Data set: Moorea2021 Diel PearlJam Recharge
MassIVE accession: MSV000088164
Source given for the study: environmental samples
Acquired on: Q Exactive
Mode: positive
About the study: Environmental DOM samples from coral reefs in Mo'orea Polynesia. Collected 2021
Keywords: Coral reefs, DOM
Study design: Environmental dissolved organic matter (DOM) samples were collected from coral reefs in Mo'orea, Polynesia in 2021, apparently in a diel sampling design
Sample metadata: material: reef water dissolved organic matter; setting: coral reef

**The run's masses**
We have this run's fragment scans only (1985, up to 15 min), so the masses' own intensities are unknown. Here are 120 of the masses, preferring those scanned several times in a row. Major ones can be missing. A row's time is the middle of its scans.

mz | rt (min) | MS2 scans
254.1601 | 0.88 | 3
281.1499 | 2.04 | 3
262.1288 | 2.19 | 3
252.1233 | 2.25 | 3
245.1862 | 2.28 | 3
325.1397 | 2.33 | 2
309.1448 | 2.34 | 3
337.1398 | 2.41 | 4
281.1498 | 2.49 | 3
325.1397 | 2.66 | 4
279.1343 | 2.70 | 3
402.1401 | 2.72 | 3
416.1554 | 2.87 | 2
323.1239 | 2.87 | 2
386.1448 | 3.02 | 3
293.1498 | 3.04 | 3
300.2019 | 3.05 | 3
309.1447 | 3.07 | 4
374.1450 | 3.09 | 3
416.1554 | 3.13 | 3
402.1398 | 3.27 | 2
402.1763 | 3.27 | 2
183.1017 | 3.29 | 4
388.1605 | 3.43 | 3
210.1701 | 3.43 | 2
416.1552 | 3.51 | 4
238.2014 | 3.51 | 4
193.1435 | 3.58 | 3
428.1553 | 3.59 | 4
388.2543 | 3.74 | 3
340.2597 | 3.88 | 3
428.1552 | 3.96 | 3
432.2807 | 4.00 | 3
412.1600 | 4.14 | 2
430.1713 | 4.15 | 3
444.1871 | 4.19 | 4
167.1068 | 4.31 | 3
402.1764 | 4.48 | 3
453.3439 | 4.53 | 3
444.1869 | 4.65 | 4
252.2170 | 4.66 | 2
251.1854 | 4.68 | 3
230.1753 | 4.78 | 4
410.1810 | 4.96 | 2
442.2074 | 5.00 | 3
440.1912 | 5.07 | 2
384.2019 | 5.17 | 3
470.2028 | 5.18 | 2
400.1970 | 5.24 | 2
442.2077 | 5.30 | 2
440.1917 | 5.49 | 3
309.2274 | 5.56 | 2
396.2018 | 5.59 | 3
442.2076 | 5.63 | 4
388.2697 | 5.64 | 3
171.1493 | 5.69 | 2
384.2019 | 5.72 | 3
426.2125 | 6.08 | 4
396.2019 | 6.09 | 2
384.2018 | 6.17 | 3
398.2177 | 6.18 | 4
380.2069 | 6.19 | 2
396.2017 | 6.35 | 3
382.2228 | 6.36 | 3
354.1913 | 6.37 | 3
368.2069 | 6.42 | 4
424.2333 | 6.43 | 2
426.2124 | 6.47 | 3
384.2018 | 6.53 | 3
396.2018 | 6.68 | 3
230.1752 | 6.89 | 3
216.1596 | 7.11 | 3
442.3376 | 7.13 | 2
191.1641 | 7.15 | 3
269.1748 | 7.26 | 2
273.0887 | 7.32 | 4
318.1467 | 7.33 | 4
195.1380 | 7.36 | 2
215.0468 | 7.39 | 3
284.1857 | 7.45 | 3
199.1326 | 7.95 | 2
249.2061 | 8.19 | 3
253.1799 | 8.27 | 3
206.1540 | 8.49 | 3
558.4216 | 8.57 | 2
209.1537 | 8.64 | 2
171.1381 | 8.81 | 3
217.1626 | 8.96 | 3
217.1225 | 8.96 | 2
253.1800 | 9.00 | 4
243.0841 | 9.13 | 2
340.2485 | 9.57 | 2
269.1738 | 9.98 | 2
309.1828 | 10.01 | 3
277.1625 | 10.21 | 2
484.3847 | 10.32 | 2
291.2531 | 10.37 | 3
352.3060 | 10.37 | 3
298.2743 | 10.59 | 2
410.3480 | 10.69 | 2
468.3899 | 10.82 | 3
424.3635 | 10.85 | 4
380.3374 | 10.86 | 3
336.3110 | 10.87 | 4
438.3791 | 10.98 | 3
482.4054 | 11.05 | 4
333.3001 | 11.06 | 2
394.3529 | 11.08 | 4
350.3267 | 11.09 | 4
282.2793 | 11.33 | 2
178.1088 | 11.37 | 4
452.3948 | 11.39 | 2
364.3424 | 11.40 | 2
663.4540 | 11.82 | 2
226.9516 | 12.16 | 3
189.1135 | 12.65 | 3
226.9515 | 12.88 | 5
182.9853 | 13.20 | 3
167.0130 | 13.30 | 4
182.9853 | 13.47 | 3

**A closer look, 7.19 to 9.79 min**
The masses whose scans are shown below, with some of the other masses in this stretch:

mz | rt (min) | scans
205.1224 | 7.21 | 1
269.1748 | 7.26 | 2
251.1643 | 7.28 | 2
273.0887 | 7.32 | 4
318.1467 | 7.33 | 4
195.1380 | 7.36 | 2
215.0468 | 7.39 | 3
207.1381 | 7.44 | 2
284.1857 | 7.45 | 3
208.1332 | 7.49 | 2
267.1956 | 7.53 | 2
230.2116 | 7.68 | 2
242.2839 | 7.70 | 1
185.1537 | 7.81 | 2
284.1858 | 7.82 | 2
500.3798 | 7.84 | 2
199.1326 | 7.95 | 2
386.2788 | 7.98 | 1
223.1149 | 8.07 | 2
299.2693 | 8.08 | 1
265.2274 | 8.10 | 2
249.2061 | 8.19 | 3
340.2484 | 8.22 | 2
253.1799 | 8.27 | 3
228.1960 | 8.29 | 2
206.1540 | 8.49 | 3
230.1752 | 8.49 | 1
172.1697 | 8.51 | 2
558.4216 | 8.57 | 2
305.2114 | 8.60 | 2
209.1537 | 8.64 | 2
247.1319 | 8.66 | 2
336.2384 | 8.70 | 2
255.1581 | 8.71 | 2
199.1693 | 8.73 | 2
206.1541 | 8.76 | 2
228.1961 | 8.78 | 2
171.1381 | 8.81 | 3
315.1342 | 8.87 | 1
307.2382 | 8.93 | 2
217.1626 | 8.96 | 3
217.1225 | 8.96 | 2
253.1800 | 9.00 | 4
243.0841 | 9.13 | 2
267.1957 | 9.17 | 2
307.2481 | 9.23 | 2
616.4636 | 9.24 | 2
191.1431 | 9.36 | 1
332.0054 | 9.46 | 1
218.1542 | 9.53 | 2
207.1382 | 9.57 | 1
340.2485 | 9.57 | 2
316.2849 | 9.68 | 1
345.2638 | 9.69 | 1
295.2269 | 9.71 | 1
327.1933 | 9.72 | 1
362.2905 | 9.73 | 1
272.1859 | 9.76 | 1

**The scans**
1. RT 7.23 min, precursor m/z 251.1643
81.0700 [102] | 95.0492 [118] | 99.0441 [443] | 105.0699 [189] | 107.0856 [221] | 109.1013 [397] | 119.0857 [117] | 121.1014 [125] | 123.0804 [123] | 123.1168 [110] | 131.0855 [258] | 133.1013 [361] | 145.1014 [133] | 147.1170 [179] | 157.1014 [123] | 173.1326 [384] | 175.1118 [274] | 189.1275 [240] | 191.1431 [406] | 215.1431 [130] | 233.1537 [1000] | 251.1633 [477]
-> Composition C15H23O3+; not identified further.
Fragment ions: m/z 81.0700 C6H9+; m/z 95.0492 C6H7O+; m/z 99.0441 C5H7O2+; m/z 105.0699 C8H9+; m/z 107.0856 C8H11+; m/z 109.1013 C8H13+; m/z 119.0857 C9H11+; m/z 121.1014 C9H13+; m/z 123.0804 C8H11O+; m/z 123.1168 C9H15+; m/z 131.0855 C10H11+; m/z 133.1013 C10H13+; m/z 145.1014 C11H13+; m/z 147.1170 C11H15+; m/z 157.1014 C12H13+; m/z 173.1326 C13H17+; m/z 175.1118 C12H15O+; m/z 189.1275 C13H17O+; m/z 191.1431 C13H19O+; m/z 215.1431 C15H19O+; m/z 233.1537 C15H21O2+; m/z 251.1633 C15H23O3+ precursor

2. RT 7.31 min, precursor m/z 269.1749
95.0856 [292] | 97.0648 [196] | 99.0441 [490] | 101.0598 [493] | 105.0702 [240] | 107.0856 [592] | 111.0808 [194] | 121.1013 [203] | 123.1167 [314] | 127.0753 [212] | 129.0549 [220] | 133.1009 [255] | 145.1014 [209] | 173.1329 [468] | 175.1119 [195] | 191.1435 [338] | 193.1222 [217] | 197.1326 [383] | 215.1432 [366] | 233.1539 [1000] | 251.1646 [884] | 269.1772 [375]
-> Composition C15H25O4+; not identified further.
Fragment ions: m/z 95.0856 C7H11+; m/z 97.0648 C6H9O+; m/z 99.0441 C5H7O2+; m/z 101.0598 C5H9O2+; m/z 105.0702 C8H9+; m/z 107.0856 C8H11+; m/z 111.0808 C7H11O+; m/z 121.1013 C9H13+; m/z 123.1167 C9H15+; m/z 127.0753 C7H11O2+; m/z 129.0549 C6H9O3+; m/z 133.1009 C10H13+; m/z 145.1014 C11H13+; m/z 173.1329 C13H17+; m/z 175.1119 C12H15O+; m/z 191.1435 C13H19O+; m/z 193.1222 C12H17O2+; m/z 197.1326 C15H17+; m/z 215.1432 C15H19O+; m/z 233.1539 C15H21O2+; m/z 251.1646 C15H23O3+; m/z 269.1772 C15H25O4+ precursor

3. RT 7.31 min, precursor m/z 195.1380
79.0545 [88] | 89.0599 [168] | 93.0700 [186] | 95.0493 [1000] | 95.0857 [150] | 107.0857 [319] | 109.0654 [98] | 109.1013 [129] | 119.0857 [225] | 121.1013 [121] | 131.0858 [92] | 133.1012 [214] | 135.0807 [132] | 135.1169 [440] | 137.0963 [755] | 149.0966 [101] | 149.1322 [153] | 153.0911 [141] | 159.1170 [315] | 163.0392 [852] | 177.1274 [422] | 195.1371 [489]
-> Composition C12H19O2+; not identified further.
Fragment ions: m/z 79.0545 C6H7+; m/z 93.0700 C7H9+; m/z 95.0493 C6H7O+; m/z 95.0857 C7H11+; m/z 107.0857 C8H11+; m/z 109.0654 C7H9O+; m/z 109.1013 C8H13+; m/z 119.0857 C9H11+; m/z 121.1013 C9H13+; m/z 131.0858 C10H11+; m/z 133.1012 C10H13+; m/z 135.0807 C9H11O+; m/z 135.1169 C10H15+; m/z 137.0963 C9H13O+; m/z 149.0966 C10H13O+; m/z 149.1322 C11H17+; m/z 153.0911 C9H13O2+; m/z 159.1170 C12H15+; m/z 177.1274 C12H17O+; m/z 195.1371 C12H19O2+ precursor

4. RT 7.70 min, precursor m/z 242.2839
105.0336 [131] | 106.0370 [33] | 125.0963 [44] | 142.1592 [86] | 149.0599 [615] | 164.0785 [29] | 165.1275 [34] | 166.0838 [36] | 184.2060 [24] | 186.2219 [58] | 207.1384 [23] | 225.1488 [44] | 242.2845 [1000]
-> Fragments with one fitting formula: 142.1592 C9H20N+.

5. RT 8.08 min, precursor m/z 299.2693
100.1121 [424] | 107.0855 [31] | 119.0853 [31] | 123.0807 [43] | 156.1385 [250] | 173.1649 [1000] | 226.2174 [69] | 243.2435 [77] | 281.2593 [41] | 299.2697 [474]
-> C17H35N2O2+; most likely C17H34N2O2 as [M+H]+. No structure assigned.
Fragment ions: m/z 100.1121 C6H14N+; m/z 123.0807 C8H11O+; m/z 156.1385 C9H18NO+; m/z 173.1649 C9H21N2O+; m/z 226.2174 C14H28NO+; m/z 243.2435 C14H31N2O+; m/z 281.2593 C17H33N2O+; m/z 299.2697 C17H35N2O2+ precursor

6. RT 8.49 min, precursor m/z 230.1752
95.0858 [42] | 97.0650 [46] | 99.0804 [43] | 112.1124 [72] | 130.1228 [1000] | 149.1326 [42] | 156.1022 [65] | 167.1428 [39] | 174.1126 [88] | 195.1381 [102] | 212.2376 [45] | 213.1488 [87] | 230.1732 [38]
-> Level 3: C12H23NO3 | [M+H]+ | Icaridin or isomer | CCC(C)OC(=O)N1CCCCC1CCO.
Fragment ions: m/z 95.0858 C7H11+; m/z 112.1124 C7H14N+; m/z 130.1228 C7H16NO+; m/z 156.1022 C8H14NO2+; m/z 174.1126 C8H16NO3+; m/z 230.1732 C12H24NO3+ precursor

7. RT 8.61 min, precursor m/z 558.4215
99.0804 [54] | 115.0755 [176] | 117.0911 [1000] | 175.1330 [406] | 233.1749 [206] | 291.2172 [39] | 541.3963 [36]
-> [M+NH4]+ of C27H56O10; best candidate, uncertain: PPG (9), CC(O)COC(C)COC(C)COC(C)COC(C)COC(C)COC(C)COC(C)COC(C)CO.
Fragment ions: m/z 99.0804 C6H11O+; m/z 115.0755 C6H11O2+; m/z 117.0911 C6H13O2+; m/z 175.1330 C9H19O3+; m/z 233.1749 C12H25O4+
Structure candidates for C27H56O10 [M+NH4]+, most likely first: PPG (9), CC(O)COC(C)COC(C)COC(C)COC(C)COC(C)COC(C)COC(C)COC(C)CO, p=0.67; other, p=0.33

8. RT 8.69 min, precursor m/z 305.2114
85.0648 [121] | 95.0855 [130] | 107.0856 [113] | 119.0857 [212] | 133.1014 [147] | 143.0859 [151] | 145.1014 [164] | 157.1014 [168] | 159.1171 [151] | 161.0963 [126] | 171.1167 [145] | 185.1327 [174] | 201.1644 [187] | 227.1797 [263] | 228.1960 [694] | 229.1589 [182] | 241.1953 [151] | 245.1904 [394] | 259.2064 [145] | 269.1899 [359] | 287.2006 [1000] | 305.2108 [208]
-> C19H29O3+; most likely C19H28O3 as [M+H]+. No structure assigned.
Fragment ions: m/z 85.0648 C5H9O+; m/z 95.0855 C7H11+; m/z 107.0856 C8H11+; m/z 119.0857 C9H11+; m/z 133.1014 C10H13+; m/z 143.0859 C11H11+; m/z 145.1014 C11H13+; m/z 157.1014 C12H13+; m/z 159.1171 C12H15+; m/z 161.0963 C11H13O+; m/z 171.1167 C13H15+; m/z 185.1327 C14H17+; m/z 201.1644 C15H21+; m/z 227.1797 C17H23+; m/z 229.1589 C16H21O+; m/z 241.1953 C18H25+; m/z 245.1904 C17H25O+; m/z 259.2064 C18H27O+; m/z 269.1899 C19H25O+; m/z 287.2006 C19H27O2+; m/z 305.2108 C19H29O3+ precursor

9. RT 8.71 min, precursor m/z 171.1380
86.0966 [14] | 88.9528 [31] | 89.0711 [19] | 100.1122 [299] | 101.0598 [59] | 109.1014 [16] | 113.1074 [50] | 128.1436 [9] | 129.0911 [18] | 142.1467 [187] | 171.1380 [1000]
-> C10H19O2+; most likely C10H18O2 as [M+H]+. No structure assigned.

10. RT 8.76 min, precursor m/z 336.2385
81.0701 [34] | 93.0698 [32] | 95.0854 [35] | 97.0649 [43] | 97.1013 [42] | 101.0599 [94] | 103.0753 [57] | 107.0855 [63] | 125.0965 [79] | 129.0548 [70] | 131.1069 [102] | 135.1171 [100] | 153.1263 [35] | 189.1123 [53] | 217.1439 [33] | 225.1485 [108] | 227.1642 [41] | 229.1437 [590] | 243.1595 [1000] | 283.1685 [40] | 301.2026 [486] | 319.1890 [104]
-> C16H34NO6+; most likely C16H30O6 as [M+NH4]+. No structure assigned.
Fragment ions: m/z 97.0649 C6H9O+; m/z 97.1013 C7H13+; m/z 101.0599 C5H9O2+; m/z 103.0753 C5H11O2+; m/z 107.0855 C8H11+; m/z 125.0965 C8H13O+; m/z 129.0548 C6H9O3+; m/z 131.1069 C7H15O2+; m/z 135.1171 C10H15+; m/z 189.1123 C9H17O4+; m/z 225.1485 C13H21O3+; m/z 227.1642 C13H23O3+; m/z 243.1595 C13H23O4+

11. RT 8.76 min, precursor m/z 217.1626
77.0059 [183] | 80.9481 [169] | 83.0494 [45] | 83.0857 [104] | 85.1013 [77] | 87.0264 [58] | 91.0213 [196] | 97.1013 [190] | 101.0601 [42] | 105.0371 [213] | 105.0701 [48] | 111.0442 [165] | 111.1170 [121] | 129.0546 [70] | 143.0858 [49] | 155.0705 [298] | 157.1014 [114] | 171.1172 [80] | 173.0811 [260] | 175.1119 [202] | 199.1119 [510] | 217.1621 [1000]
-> Best ion formula, uncertain: C12H25OS+. This spectrum alone may not be enough to confirm it.

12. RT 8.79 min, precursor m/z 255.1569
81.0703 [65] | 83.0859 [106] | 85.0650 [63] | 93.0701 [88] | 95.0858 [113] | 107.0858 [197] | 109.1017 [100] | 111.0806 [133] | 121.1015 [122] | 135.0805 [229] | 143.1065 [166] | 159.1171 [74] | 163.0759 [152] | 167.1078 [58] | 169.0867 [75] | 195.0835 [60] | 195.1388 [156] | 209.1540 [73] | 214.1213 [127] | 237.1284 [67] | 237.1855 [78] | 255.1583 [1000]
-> C12H24NaO4+; most likely C12H24O4 as [M+Na]+. No structure assigned.
Fragment ions: m/z 81.0703 C6H9+; m/z 83.0859 C6H11+; m/z 85.0650 C5H9O+; m/z 93.0701 C7H9+; m/z 95.0858 C7H11+; m/z 107.0858 C8H11+; m/z 109.1017 C8H13+; m/z 111.0806 C7H11O+; m/z 121.1015 C9H13+; m/z 135.0805 C9H11O+; m/z 143.1065 C8H15O2+; m/z 159.1171 C12H15+; m/z 167.1078 C10H15O2+; m/z 195.1388 C12H19O2+; m/z 255.1583 C12H24NaO4+ precursor

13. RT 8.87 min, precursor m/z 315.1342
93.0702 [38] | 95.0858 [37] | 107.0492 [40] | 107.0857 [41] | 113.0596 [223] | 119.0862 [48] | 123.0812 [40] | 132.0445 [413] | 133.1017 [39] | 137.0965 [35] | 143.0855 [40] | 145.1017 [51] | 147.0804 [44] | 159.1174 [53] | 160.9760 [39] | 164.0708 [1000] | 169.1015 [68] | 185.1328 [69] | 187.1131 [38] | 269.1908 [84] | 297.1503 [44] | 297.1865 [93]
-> C17H19N2O4+; most likely C17H18N2O4 as [M+H]+. No structure assigned.
Fragment ions: m/z 107.0857 C8H11+; m/z 113.0596 C6H9O2+; m/z 119.0862 C9H11+; m/z 123.0812 C8H11O+; m/z 132.0445 C8H6NO+; m/z 143.0855 C11H11+; m/z 145.1017 C11H13+; m/z 147.0804 C10H11O+; m/z 159.1174 C12H15+; m/z 164.0708 C9H10NO2+; m/z 169.1015 C13H13+; m/z 185.1328 C14H17+
Structure candidates for C17H18N2O4 [M+H]+, most likely first: COC(=O)Nc1ccc(Cc2ccc(NC(=O)OC)cc2)cc1, p=0.10; other, p=0.90

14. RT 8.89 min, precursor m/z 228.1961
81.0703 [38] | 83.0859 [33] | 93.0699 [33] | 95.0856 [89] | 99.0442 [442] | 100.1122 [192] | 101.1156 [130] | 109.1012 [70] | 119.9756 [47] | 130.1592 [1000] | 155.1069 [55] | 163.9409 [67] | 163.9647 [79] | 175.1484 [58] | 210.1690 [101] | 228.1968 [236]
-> C13H26NO2+; most likely C13H25NO2 as [M+H]+. No structure assigned.
Fragment ions: m/z 95.0856 C7H11+; m/z 99.0442 C5H7O2+; m/z 100.1122 C6H14N+; m/z 109.1012 C8H13+; m/z 130.1592 C8H20N+; m/z 155.1069 C9H15O2+; m/z 175.1484 C13H19+; m/z 228.1968 C13H26NO2+ precursor

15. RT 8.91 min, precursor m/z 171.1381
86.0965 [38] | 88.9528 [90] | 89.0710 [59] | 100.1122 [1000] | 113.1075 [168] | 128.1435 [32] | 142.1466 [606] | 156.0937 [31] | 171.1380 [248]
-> C10H19O2+; most likely C10H18O2 as [M+H]+. No structure assigned. Much of the strong signal is not assigned to this ion.

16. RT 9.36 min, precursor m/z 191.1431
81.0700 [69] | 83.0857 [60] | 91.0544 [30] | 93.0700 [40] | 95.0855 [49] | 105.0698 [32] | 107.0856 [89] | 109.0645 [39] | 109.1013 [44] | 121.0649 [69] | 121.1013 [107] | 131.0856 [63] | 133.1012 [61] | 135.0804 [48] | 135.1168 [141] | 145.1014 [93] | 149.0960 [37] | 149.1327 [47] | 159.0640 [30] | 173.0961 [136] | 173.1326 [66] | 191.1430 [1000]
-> Composition C13H19O+; not identified further.
Fragment ions: m/z 81.0700 C6H9+; m/z 83.0857 C6H11+; m/z 91.0544 C7H7+; m/z 93.0700 C7H9+; m/z 95.0855 C7H11+; m/z 105.0698 C8H9+; m/z 107.0856 C8H11+; m/z 109.0645 C7H9O+; m/z 109.1013 C8H13+; m/z 121.0649 C8H9O+; m/z 121.1013 C9H13+; m/z 131.0856 C10H11+; m/z 133.1012 C10H13+; m/z 135.0804 C9H11O+; m/z 135.1168 C10H15+; m/z 145.1014 C11H13+; m/z 149.0960 C10H13O+; m/z 149.1327 C11H17+; m/z 173.1326 C13H17+; m/z 191.1430 C13H19O+ precursor

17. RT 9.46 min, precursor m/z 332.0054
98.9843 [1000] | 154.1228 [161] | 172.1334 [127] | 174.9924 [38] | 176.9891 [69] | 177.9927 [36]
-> Unassigned.

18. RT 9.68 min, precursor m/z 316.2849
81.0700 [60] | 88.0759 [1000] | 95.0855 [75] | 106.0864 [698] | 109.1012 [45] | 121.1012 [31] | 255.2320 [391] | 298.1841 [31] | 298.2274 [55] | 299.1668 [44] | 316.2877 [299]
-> C18H38NO3+; most likely C18H37NO3 as [M+H]+. No structure assigned. Class: Fatty Acyls.
Fragment ions: m/z 81.0700 C6H9+; m/z 88.0759 C4H10NO+; m/z 95.0855 C7H11+; m/z 106.0864 C4H12NO2+; m/z 109.1012 C8H13+; m/z 255.2320 C16H31O2+; m/z 316.2877 C18H38NO3+ precursor

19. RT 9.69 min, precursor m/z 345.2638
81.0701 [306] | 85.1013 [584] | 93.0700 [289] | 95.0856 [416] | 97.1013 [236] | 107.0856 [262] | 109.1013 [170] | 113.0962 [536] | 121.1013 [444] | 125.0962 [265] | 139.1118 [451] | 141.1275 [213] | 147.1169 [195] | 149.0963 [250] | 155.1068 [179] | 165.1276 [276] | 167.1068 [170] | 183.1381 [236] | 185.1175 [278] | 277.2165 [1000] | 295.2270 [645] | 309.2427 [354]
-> A weak lead: FA 18:1;O3 methyl ester, C19H36O5, [M+H]+.
Fragment ions: m/z 81.0701 C6H9+; m/z 85.1013 C6H13+; m/z 93.0700 C7H9+; m/z 95.0856 C7H11+; m/z 97.1013 C7H13+; m/z 107.0856 C8H11+; m/z 109.1013 C8H13+; m/z 113.0962 C7H13O+; m/z 121.1013 C9H13+; m/z 125.0962 C8H13O+; m/z 139.1118 C9H15O+; m/z 141.1275 C9H17O+; m/z 147.1169 C11H15+; m/z 149.0963 C10H13O+; m/z 155.1068 C9H15O2+; m/z 165.1276 C11H17O+; m/z 167.1068 C10H15O2+; m/z 183.1381 C11H19O2+; m/z 185.1175 C10H17O3+; m/z 277.2165 C18H29O2+; m/z 295.2270 C18H31O3+; m/z 309.2427 C19H33O3+

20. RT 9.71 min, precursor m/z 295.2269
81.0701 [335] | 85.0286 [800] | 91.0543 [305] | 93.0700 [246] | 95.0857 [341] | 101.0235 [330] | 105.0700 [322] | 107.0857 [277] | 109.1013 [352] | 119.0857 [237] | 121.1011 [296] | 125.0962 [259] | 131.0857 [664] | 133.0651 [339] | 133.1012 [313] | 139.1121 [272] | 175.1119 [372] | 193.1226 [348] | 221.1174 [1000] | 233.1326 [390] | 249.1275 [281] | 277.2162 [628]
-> Neutral losses: H2O to 277.2162. Fragments with one fitting formula: 139.1121 C9H15O+, 133.1012 C10H13+, 125.0962 C8H13O+, 121.1011 C9H13+, 119.0857 C9H11+, 109.1013 C8H13+, 107.0857 C8H11+, 105.0700 C8H9+, 101.0235 C4H5O3+, 95.0857 C7H11+, 93.0700 C7H9+, 91.0543 C7H7+, 85.0286 C4H5O2+, 81.0701 C6H9+. Often a marker: 91.0543 (benzyl or tropylium); isomers are possible.

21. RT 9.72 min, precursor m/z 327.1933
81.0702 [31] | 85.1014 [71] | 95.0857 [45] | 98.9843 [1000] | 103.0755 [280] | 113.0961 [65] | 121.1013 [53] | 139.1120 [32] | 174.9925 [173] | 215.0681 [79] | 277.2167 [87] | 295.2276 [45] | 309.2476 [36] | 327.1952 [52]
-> Best ion formula, uncertain: C14H32O6P+.
Fragment ions: m/z 85.1014 C6H13+; m/z 95.0857 C7H11+; m/z 98.9843 H4O4P+; m/z 103.0755 C5H11O2+; m/z 113.0961 C7H13O+; m/z 121.1013 C9H13+; m/z 215.0681 C6H16O6P+; m/z 327.1952 C14H32O6P+ precursor

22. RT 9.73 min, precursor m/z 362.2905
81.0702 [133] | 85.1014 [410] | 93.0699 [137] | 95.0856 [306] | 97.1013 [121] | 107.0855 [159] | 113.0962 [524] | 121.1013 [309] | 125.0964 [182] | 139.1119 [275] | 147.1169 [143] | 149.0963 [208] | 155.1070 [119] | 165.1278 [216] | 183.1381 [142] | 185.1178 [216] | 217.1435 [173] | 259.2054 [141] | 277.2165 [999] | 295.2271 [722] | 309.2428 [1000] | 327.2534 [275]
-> Appears at about the same time as scan 19, and together they fit one molecule, C19H36O5, as [M+H]+ there and [M+NH4]+ here. A weak lead: FA 18:1;O3 methyl ester, C19H36O5, [M+NH4]+.
Fragment ions: m/z 81.0702 C6H9+; m/z 85.1014 C6H13+; m/z 93.0699 C7H9+; m/z 95.0856 C7H11+; m/z 97.1013 C7H13+; m/z 107.0855 C8H11+; m/z 113.0962 C7H13O+; m/z 121.1013 C9H13+; m/z 125.0964 C8H13O+; m/z 139.1119 C9H15O+; m/z 147.1169 C11H15+; m/z 149.0963 C10H13O+; m/z 155.1070 C9H15O2+; m/z 165.1278 C11H17O+; m/z 183.1381 C11H19O2+; m/z 185.1178 C10H17O3+; m/z 217.1435 C11H21O4+; m/z 259.2054 C18H27O+; m/z 277.2165 C18H29O2+; m/z 295.2271 C18H31O3+; m/z 309.2428 C19H33O3+; m/z 327.2534 C19H35O4+

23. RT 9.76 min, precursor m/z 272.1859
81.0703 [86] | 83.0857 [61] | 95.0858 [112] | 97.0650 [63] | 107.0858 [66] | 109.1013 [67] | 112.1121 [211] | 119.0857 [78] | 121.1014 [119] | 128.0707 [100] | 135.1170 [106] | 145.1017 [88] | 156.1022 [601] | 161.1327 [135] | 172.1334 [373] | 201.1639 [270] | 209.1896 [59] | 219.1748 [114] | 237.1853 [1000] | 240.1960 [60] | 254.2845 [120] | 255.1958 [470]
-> C14H26NO4+; most likely C14H25NO4 as [M+H]+. No structure assigned.

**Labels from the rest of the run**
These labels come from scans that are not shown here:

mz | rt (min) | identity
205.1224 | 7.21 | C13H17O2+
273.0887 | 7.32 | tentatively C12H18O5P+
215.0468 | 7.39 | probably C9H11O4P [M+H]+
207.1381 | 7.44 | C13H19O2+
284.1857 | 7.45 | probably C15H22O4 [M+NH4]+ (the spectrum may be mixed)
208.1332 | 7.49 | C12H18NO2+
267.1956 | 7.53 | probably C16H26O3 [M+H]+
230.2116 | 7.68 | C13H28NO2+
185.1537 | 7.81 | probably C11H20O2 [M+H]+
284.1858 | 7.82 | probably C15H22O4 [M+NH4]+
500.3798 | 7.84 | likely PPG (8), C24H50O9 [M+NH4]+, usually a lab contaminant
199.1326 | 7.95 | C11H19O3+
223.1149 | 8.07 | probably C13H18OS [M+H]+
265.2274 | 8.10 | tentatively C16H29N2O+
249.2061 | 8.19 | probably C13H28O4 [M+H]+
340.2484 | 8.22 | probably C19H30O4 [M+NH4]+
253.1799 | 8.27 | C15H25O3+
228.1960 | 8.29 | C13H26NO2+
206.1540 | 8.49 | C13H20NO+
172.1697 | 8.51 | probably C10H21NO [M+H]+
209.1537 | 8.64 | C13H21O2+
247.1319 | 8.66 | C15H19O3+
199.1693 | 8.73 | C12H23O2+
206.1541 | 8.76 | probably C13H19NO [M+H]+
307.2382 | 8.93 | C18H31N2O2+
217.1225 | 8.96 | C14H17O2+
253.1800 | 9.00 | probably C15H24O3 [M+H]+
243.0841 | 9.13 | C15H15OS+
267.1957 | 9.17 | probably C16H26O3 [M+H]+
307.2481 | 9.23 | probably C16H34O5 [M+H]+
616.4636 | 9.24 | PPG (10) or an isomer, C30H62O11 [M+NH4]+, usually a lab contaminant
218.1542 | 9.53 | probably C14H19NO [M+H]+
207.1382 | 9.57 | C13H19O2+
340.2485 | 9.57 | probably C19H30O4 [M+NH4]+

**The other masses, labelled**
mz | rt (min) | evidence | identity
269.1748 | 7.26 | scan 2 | C15H25O4+
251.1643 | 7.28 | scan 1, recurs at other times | C15H23O3+ (perhaps background, or a peak's tail)
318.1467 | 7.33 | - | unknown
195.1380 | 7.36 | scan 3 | C12H19O2+
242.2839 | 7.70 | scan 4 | unknown
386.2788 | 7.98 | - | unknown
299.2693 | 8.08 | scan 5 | probably C17H34N2O2 [M+H]+
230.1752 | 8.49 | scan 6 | tentatively Icaridin or an isomer, C12H23NO3 [M+H]+
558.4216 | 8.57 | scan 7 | tentatively PPG (9), C27H56O10 [M+NH4]+, usually a lab contaminant
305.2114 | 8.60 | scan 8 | probably C19H28O3 [M+H]+
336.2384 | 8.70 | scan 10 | probably C16H30O6 [M+NH4]+
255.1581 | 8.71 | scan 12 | probably C12H24O4 [M+Na]+
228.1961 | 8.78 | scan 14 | probably C13H25NO2 [M+H]+
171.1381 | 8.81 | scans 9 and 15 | probably C10H18O2 [M+H]+
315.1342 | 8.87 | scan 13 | probably C17H18N2O4 [M+H]+
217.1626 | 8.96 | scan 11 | tentatively C12H25OS+
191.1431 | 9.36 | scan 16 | C13H19O+
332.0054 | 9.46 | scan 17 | unknown
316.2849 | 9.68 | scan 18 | probably C18H37NO3 [M+H]+
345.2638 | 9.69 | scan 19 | tentatively FA 18:1;O3 methyl ester, C19H36O5 [M+H]+
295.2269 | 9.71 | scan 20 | unknown
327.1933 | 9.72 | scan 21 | tentatively C14H32O6P+
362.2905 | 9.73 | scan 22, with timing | probably [M+NH4]+ of the molecule that gives 345.2638 (tentatively FA 18:1;O3 methyl ester)
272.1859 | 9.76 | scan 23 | probably C14H25NO4 [M+H]+

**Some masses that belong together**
- At 9.69 min, 2 masses probably come from one molecule, tentatively FA 18:1;O3 methyl ester (C19H36O5): 345.2638 [M+H]+ and 362.2905 [M+NH4]+.